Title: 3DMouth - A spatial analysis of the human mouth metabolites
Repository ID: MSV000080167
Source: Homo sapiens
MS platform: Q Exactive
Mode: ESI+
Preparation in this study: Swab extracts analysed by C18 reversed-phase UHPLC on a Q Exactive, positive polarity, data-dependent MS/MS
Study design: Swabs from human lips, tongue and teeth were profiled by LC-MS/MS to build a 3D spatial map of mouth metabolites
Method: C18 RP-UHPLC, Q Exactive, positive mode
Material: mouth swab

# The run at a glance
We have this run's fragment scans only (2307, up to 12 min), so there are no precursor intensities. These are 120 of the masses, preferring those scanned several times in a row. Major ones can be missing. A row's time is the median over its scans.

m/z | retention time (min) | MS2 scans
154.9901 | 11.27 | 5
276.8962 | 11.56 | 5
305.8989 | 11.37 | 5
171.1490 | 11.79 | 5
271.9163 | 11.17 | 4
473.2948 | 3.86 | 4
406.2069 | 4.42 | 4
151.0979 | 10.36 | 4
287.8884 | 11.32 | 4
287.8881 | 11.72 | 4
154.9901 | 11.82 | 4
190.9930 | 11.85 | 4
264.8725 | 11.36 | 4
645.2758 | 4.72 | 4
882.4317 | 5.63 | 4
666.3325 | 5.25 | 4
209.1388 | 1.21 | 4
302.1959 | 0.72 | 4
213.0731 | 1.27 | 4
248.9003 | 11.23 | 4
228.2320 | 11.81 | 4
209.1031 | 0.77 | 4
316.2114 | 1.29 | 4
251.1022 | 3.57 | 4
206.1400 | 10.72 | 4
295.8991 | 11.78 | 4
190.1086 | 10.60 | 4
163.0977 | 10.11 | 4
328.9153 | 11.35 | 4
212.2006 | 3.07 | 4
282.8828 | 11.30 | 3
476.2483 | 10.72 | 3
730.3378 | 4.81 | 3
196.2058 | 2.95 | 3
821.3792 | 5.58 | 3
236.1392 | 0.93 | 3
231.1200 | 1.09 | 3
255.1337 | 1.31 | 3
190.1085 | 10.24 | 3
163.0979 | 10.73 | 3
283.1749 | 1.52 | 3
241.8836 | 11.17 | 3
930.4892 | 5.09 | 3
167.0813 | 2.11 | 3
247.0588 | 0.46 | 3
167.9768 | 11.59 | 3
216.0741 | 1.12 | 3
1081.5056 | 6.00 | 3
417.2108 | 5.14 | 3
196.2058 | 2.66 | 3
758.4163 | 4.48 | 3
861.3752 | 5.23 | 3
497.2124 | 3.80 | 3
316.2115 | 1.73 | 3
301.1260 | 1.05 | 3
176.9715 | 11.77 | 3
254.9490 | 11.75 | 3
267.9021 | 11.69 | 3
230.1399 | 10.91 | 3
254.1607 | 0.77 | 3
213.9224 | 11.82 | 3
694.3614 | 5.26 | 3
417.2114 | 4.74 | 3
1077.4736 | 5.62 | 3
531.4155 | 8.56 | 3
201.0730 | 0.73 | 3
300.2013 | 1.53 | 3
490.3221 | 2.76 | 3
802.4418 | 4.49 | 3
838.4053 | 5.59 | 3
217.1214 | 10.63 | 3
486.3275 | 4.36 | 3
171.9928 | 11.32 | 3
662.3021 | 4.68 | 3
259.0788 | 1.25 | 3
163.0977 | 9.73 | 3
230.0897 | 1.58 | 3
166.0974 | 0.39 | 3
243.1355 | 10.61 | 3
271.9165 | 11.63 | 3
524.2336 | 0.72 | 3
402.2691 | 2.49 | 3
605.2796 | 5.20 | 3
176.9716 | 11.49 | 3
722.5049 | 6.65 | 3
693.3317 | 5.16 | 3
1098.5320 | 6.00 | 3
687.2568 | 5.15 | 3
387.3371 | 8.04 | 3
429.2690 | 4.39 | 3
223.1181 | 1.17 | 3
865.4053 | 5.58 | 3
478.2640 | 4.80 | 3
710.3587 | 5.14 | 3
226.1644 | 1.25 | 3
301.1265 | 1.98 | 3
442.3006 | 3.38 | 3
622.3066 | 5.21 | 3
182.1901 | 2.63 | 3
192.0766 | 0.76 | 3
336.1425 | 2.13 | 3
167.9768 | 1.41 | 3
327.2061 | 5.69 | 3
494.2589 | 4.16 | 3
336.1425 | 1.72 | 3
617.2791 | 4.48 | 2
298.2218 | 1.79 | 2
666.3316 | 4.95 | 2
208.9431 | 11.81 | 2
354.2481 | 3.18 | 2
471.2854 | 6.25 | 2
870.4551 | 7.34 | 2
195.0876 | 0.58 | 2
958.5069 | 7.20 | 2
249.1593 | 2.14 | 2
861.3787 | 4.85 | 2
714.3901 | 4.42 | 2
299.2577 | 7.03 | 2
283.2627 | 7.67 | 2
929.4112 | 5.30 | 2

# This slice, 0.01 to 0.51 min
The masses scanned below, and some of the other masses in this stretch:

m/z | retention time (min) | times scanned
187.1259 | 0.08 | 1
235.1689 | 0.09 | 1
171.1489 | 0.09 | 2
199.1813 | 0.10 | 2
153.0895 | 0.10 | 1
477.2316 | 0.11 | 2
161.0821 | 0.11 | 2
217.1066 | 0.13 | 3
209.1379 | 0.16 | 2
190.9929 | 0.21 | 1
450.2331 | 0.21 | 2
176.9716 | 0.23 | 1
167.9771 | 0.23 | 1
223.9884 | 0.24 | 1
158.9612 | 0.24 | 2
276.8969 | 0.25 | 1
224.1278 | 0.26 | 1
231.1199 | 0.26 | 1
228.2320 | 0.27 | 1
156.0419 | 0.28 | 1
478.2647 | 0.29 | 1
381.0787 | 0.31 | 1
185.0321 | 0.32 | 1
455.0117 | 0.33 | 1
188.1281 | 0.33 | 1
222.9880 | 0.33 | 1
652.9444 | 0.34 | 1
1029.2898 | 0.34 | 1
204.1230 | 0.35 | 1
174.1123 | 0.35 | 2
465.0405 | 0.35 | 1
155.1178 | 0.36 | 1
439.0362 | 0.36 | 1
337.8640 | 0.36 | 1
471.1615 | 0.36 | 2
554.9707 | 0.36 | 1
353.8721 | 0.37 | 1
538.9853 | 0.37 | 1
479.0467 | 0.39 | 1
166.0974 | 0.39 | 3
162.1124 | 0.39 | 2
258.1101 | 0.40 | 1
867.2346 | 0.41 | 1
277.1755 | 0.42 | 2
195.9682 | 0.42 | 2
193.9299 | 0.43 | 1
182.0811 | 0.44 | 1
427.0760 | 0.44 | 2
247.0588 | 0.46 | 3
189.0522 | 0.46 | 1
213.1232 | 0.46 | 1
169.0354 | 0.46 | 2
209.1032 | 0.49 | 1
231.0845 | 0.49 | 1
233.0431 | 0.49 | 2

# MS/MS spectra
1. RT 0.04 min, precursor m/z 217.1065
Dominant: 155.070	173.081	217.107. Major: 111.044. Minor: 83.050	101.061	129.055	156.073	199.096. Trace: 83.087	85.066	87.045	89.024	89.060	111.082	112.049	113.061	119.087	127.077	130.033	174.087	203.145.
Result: The ion is C10H17O5+.
Fragment ions: 217.107: C10H17O5+ (precursor) | 199.096: C10H15O4+ (H2O lost) | 173.081: C8H13O4+ (C2H4O lost) | 129.055: C6H9O3+ (C4H8O2 lost) | 111.044: C6H7O2+ | 89.060: C4H9O2+ | 83.050: C5H7O+

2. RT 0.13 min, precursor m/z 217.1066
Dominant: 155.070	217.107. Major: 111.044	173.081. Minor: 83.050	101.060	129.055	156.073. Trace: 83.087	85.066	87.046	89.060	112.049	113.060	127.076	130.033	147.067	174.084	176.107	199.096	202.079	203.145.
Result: The ion is C10H17O5+.
Fragment ions: 217.107: C10H17O5+ (precursor) | 199.096: C10H15O4+ (H2O lost) | 173.081: C8H13O4+ (C2H4O lost) | 129.055: C6H9O3+ (C4H8O2 lost) | 111.044: C6H7O2+ | 101.060: C5H9O2+ | 89.060: C4H9O2+ | 83.050: C5H7O+

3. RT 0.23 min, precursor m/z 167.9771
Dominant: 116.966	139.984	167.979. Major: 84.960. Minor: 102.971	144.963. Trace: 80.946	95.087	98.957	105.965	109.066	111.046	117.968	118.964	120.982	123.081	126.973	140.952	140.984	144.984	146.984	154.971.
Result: Reads as inorganic or metal-containing ion.

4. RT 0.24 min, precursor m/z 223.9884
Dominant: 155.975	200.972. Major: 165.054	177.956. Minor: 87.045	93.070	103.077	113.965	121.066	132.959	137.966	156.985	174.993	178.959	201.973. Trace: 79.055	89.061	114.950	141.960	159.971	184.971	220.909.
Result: Reads as inorganic or metal-containing ion.

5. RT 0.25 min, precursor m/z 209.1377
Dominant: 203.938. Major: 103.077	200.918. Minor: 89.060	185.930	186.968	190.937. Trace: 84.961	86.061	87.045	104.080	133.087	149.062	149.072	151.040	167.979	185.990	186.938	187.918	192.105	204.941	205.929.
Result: The ion is C9H21O5+. Some main peaks are unassigned, so the spectrum may be mixed.

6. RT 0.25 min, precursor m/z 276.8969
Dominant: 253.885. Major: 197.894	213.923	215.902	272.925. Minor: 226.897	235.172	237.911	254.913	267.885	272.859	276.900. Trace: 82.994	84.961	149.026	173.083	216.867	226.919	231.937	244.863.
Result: Reads as inorganic or metal-containing ion.

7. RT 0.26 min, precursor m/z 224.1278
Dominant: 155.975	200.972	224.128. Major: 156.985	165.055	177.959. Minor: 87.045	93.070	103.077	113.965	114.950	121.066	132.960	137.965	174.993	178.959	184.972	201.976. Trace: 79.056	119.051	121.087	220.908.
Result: Ion formula probably C12H18NO3+. This scan alone may not settle the call. Some main peaks are unassigned, so the spectrum may be mixed.

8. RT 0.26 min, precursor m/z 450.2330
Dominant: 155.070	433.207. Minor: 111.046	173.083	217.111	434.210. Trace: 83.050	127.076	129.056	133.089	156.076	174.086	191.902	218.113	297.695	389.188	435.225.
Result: The ion is C20H36NO10+.
Fragment ions: 433.207: C20H33O10+ (NH3 lost) | 217.111: C13H15NO2+• | 173.083: C11H11NO+•

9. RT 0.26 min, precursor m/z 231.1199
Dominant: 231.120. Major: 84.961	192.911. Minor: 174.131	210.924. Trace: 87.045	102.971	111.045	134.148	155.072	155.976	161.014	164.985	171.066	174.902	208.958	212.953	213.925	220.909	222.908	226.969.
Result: Ion formula probably C9H20NaO5+. This scan alone may not settle the call. Some main peaks are unassigned, so the spectrum may be mixed.

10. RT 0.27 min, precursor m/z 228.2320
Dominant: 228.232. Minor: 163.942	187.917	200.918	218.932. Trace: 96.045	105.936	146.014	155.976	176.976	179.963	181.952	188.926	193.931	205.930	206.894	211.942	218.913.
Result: Ion formula probably C14H30NO+. This scan alone may not settle the call.

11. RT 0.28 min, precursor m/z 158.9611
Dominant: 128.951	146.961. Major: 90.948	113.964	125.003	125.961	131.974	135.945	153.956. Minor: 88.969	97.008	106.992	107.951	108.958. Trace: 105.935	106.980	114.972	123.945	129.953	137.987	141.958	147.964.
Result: Reads as inorganic or metal-containing ion.

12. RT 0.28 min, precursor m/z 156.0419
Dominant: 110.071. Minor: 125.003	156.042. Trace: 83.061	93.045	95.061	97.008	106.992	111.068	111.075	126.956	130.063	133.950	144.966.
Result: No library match. No confident formula.

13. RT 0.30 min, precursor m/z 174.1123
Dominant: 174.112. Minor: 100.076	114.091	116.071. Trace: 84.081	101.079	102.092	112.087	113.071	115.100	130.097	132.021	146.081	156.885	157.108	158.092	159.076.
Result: C8H16NO3+; most likely C8H15NO3 as [M+H]+. No structure assigned.
Fragment ions: 174.112: C8H16NO3+ (precursor) | 146.081: C6H12NO3+ (C2H4 lost) | 116.071: C5H10NO2+ (C3H6O lost) | 114.091: C6H12NO+ (C2H4O2 lost) | 100.076: C5H10NO+ (C3H6O2 lost)
Candidates for C8H15NO3 [M+H]+, with the chance of each: CC(=O)CC(C)NC(C)C(=O)O: 13% | none of these: 87%

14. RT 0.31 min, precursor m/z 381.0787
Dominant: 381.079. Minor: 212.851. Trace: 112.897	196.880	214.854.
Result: Reads as inorganic or metal-containing ion.

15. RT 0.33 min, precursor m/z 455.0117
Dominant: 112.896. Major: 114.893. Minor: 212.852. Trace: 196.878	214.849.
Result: Reads as inorganic or metal-containing ion.

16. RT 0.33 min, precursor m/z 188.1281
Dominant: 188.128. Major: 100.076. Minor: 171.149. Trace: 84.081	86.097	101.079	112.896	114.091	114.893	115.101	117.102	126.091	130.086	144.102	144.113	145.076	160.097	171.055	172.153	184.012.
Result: Ion formula probably C9H18NO3+.
Fragment ions: 188.128: C9H18NO3+ (precursor) | 160.097: C7H14NO3+ (C2H4 lost) | 130.086: C6H12NO2+ (C3H6O lost) | 114.091: C6H12NO+ (C3H6O2 lost) | 100.076: C5H10NO+ (C4H8O2 lost) | 84.081: C5H10N+

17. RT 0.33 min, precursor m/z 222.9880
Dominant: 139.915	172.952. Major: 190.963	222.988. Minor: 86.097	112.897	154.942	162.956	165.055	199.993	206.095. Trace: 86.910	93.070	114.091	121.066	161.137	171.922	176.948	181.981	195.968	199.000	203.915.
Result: Reads as inorganic or metal-containing ion.

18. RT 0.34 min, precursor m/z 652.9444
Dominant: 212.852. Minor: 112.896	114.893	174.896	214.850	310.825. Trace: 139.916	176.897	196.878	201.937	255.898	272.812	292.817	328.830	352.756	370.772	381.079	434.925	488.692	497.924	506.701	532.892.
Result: Reads as inorganic or metal-containing ion.

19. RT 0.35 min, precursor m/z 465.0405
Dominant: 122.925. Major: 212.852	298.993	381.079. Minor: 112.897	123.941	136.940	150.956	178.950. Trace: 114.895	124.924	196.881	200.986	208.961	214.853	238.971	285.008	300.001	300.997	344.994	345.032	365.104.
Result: Reads as inorganic or metal-containing ion.

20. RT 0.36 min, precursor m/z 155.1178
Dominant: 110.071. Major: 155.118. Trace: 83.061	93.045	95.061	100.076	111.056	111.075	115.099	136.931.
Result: The ion is C8H15N2O+. This scan alone may not settle the call.

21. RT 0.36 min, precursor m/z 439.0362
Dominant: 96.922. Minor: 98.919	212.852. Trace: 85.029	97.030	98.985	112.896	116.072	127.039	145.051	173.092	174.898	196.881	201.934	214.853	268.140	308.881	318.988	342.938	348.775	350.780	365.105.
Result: Reads as inorganic or metal-containing ion. This scan alone may not settle the call.

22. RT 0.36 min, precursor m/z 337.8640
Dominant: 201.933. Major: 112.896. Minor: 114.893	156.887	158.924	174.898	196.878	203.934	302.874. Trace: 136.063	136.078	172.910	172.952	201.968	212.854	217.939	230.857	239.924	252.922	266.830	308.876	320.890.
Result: Reads as inorganic or metal-containing ion.

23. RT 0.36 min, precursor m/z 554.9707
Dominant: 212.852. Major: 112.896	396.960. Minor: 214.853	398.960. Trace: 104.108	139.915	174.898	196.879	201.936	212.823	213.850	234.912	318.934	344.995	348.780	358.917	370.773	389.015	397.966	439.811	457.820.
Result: Reads as inorganic or metal-containing ion.

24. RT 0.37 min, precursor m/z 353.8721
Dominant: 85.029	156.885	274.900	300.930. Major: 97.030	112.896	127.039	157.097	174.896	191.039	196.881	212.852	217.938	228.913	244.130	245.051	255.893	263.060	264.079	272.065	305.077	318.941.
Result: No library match. No confident formula. Small ions: 85.029 C4H5O2+.

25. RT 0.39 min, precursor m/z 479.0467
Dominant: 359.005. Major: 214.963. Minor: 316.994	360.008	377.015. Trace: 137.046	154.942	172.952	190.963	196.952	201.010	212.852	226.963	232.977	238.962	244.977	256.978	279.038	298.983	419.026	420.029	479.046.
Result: Reads as inorganic or metal-containing ion. This scan alone may not settle the call.

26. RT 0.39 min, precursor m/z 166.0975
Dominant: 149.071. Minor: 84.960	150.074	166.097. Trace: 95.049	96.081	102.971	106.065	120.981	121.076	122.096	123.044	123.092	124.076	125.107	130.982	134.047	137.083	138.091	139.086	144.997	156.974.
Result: C8H12N3O+; most likely C8H11N3O as [M+H]+. No structure assigned.
Fragment ions: 166.097: C8H12N3O+ (precursor) | 149.071: C8H9N2O+ (NH3 lost) | 124.076: C7H10NO+ (CH2N2 lost) | 123.092: C7H11N2+ (HNCO lost) | 121.076: C7H9N2+ (CH3NO lost) | 106.065: C7H8N+ (CH4N2O lost) | 96.081: C6H10N+ (C2H2N2O lost)
Candidates for C8H11N3O [M+H]+, with the chance of each: (3-amino-4-methylphenyl)urea, Cc1ccc(NC(N)=O)cc1N: 17% | (5-amino-2-methylphenyl)urea, Cc1ccc(N)cc1NC(N)=O: 3% | none of these: 80%

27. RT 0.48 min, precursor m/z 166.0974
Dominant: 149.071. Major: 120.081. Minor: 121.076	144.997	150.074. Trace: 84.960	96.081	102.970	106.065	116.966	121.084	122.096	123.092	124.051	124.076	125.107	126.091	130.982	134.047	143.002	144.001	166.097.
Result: C8H12N3O+; most likely C8H11N3O as [M+H]+. No structure assigned.
Fragment ions: 166.097: C8H12N3O+ (precursor) | 149.071: C8H9N2O+ (NH3 lost) | 124.076: C7H10NO+ (CH2N2 lost) | 123.092: C7H11N2+ (HNCO lost) | 121.076: C7H9N2+ (CH3NO lost)
Candidates for C8H11N3O [M+H]+, with the chance of each: (3-amino-4-methylphenyl)urea, Cc1ccc(NC(N)=O)cc1N: 25% | (5-amino-2-methylphenyl)urea, Cc1ccc(N)cc1NC(N)=O: 11% | (3-amino-2-methylphenyl)urea, Cc1c(N)cccc1NC(N)=O: 3% | none of these: 61%

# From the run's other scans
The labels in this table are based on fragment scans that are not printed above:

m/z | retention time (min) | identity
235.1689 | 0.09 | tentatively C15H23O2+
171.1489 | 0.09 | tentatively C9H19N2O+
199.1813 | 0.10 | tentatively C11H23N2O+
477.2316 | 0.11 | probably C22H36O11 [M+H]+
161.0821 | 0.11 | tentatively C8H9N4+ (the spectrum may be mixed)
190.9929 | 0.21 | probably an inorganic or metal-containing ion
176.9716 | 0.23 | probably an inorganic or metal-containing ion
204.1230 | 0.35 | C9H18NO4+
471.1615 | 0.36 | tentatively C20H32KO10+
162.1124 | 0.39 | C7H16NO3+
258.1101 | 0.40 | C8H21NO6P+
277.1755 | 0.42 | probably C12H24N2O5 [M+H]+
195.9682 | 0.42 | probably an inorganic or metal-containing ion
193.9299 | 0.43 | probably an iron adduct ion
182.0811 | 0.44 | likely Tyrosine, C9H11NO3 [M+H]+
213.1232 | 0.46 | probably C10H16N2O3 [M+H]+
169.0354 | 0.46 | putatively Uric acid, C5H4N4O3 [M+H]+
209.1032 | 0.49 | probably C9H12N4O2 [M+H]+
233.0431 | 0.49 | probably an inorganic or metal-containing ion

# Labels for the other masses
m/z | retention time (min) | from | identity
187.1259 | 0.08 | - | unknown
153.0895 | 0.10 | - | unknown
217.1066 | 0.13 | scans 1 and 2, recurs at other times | C10H17O5+ (perhaps background, or a peak's tail)
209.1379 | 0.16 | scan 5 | probably C9H21O5+ (the spectrum may be mixed)
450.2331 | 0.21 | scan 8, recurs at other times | C20H36NO10+ (perhaps background, or a peak's tail)
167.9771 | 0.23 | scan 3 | probably an inorganic or metal-containing ion
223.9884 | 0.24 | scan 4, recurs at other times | probably an inorganic or metal-containing ion (perhaps background, or a peak's tail)
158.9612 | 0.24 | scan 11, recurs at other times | probably an inorganic or metal-containing ion (perhaps background, or a peak's tail)
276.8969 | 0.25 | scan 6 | probably an inorganic or metal-containing ion
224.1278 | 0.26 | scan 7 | tentatively C12H18NO3+ (the spectrum may be mixed)
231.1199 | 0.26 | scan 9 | tentatively C9H20NaO5+ (the spectrum may be mixed)
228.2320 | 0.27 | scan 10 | tentatively C14H30NO+
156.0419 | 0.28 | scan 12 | unknown
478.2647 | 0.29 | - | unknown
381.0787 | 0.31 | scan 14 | probably an inorganic or metal-containing ion
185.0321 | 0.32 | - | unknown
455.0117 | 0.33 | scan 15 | probably an inorganic or metal-containing ion
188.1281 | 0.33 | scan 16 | tentatively C9H18NO3+
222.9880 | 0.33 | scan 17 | probably an inorganic or metal-containing ion
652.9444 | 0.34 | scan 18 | probably an inorganic or metal-containing ion
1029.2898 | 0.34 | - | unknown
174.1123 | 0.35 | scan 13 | probably C8H15NO3 [M+H]+
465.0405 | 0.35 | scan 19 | probably an inorganic or metal-containing ion
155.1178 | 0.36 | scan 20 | probably C8H15N2O+
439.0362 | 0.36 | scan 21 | probably an inorganic or metal-containing ion
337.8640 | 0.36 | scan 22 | probably an inorganic or metal-containing ion
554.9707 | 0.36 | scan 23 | probably an inorganic or metal-containing ion
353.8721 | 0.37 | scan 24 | unknown
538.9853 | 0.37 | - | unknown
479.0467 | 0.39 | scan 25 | probably an inorganic or metal-containing ion
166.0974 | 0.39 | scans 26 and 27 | probably C8H11N3O [M+H]+
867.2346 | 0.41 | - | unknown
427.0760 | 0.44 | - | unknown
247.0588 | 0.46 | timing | probably [M+K]+ of the molecule that gives 209.1032 (C9H12N4O2)
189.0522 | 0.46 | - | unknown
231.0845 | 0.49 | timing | probably [M+Na]+ of the molecule that gives 209.1032 (C9H12N4O2)

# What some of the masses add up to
- At 0.49 min, 3 masses probably come from one molecule, C9H12N4O2: 209.1032 [M+H]+, 231.0845 [M+Na]+ and 247.0588 [M+K]+.